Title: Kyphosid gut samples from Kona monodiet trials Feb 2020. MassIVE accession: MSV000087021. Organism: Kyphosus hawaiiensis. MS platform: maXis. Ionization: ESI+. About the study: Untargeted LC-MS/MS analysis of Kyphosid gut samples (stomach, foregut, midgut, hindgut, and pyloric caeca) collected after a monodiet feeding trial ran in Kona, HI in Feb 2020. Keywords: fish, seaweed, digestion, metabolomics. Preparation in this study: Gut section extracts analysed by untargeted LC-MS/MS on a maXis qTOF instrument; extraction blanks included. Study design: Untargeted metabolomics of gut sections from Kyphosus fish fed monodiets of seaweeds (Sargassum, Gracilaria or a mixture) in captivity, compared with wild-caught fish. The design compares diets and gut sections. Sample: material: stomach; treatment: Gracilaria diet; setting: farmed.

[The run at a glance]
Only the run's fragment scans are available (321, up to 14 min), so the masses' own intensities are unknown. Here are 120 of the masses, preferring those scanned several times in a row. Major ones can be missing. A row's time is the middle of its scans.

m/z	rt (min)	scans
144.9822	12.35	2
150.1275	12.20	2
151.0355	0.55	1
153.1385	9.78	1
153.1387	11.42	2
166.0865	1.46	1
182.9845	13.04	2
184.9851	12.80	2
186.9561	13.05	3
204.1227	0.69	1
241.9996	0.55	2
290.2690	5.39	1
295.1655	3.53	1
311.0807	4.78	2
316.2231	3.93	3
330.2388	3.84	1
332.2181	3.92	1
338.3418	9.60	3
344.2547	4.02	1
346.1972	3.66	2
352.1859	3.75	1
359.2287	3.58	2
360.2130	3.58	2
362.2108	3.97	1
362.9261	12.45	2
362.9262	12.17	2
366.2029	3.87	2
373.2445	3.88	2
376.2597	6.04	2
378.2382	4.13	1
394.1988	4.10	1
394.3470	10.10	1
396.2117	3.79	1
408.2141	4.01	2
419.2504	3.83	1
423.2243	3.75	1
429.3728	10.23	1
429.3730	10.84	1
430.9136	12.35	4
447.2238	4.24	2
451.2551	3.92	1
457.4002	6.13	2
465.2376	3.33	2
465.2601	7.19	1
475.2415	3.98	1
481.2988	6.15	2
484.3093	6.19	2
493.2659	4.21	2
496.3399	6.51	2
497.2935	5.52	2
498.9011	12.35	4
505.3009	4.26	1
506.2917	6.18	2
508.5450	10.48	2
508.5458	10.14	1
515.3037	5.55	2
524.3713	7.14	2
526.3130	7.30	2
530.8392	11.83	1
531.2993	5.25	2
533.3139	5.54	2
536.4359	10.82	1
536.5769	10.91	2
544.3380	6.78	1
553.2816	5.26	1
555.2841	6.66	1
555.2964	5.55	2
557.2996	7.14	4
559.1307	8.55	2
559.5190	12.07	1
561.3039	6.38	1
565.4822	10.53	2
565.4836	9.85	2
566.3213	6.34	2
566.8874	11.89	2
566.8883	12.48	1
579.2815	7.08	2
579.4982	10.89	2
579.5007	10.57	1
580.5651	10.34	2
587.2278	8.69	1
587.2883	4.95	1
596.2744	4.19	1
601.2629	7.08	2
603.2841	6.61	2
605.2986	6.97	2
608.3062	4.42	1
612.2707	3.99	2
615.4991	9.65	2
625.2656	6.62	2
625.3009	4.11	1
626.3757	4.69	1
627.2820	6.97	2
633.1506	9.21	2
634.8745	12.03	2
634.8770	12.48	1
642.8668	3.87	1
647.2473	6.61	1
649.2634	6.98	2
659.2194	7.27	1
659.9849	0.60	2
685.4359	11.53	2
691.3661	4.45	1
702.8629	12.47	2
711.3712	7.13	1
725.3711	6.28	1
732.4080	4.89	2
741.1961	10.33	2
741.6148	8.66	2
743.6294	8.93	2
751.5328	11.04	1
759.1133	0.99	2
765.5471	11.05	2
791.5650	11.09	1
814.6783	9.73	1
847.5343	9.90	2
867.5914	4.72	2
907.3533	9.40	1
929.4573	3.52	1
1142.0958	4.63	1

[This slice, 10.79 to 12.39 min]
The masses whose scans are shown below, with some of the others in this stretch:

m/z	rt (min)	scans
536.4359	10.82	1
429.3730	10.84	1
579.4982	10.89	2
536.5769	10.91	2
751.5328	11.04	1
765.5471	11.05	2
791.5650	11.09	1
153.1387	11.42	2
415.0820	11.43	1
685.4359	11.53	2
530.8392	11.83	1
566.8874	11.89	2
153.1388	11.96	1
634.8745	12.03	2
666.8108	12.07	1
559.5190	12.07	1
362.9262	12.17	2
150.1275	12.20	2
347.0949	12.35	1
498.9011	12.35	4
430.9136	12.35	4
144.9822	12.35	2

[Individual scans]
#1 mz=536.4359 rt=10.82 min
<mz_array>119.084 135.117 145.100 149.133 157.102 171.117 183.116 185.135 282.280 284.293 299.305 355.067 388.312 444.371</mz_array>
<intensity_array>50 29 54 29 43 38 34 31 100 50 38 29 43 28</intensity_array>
Low-mass fragments fit 171.117 C13H15+, 149.133 C11H17+, 135.117 C10H15+. No confident formula. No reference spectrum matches.

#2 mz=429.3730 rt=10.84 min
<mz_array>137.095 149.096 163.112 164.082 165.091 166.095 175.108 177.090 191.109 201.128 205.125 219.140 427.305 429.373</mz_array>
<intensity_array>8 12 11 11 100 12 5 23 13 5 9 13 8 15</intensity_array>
The ion is C29H49O2+. Likely class: Prenol lipids. This scan alone may not settle the call.
Peak formulas, by exact mass:
  429.373 = C29H49O2+ precursor
  201.128 = C14H17O+
  165.091 = C10H13O2+
  163.112 = C11H15O+
  149.096 = C10H13O+
  137.095 = C9H13O+

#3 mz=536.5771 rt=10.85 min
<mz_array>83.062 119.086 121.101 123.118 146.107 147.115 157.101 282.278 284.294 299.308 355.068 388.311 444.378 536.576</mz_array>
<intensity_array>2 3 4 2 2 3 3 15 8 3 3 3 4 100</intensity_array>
Ion formula probably C36H74NO+. The call may need more than this one scan.

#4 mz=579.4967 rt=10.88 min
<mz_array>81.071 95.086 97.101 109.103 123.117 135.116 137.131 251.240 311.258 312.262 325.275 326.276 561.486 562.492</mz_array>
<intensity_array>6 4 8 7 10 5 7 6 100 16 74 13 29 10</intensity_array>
Losses from the precursor: H2O to 561.486. Tentative formulas, best first: C36H67O5+ 0.74. If C36H67O5+: fragment formulas: 561.486 C36H65O4+, 325.275 C20H37O3+, 311.258 C19H35O3+, 135.116 C10H15+, 123.117 C9H15+, 97.101 C7H13+, 95.086 C7H11+, 81.071 C6H9+. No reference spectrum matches.

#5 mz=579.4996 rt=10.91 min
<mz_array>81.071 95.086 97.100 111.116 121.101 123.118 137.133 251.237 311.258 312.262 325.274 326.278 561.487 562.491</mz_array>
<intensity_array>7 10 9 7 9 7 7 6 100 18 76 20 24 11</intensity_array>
Tentative formulas, best first: C36H67O5+ 0.91. The first would be C36H66O5 as [M+H]+. If C36H67O5+: fragments: 561.487 C36H65O4+, 325.274 C20H37O3+, 311.258 C19H35O3+, 251.237 C17H31O+, 137.133 C10H17+, 123.118 C9H15+, 121.101 C9H13+, 111.116 C8H15+, 97.100 C7H13+, 95.086 C7H11+, 81.071 C6H9+. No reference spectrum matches.

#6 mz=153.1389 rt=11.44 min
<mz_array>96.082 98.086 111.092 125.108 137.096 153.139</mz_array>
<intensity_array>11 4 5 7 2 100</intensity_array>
Ion formula probably C9H17N2+. This scan alone may not settle the call.

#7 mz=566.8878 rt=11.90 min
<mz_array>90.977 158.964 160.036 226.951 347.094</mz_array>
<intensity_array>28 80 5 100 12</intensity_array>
Reads as salt cluster ion.

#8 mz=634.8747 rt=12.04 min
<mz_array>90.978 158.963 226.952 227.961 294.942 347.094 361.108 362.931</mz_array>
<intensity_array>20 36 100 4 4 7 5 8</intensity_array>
Reads as salt cluster ion.

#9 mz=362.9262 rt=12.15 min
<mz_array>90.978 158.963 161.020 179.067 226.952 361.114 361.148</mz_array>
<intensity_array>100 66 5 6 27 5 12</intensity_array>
Reads as salt cluster ion.

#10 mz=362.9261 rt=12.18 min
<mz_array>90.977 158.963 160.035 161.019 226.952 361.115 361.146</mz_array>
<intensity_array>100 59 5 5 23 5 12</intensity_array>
Reads as salt cluster ion.

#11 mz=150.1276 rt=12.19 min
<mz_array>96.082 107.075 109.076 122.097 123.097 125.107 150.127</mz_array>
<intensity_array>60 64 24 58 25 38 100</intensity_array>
The ion is C10H16N+. This scan alone may not settle the call.

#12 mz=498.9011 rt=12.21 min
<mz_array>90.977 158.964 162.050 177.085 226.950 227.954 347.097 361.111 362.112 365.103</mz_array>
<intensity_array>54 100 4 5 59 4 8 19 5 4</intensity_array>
Reads as salt cluster ion.

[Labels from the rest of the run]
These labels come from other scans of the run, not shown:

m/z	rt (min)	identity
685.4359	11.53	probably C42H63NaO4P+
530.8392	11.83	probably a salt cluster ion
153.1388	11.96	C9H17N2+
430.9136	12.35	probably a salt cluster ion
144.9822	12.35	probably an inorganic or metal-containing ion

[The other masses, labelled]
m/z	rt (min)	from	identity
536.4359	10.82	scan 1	unknown
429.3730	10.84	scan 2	probably C29H49O2+
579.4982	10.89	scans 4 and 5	unknown
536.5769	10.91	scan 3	tentatively C36H74NO+
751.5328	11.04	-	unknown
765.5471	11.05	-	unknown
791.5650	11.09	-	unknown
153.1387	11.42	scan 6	tentatively C9H17N2+
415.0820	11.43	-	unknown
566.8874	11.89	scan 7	probably a salt cluster ion
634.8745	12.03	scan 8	probably a salt cluster ion
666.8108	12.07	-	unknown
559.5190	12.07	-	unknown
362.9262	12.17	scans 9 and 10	probably a salt cluster ion
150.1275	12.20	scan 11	probably C10H16N+
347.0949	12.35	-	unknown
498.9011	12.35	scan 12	probably a salt cluster ion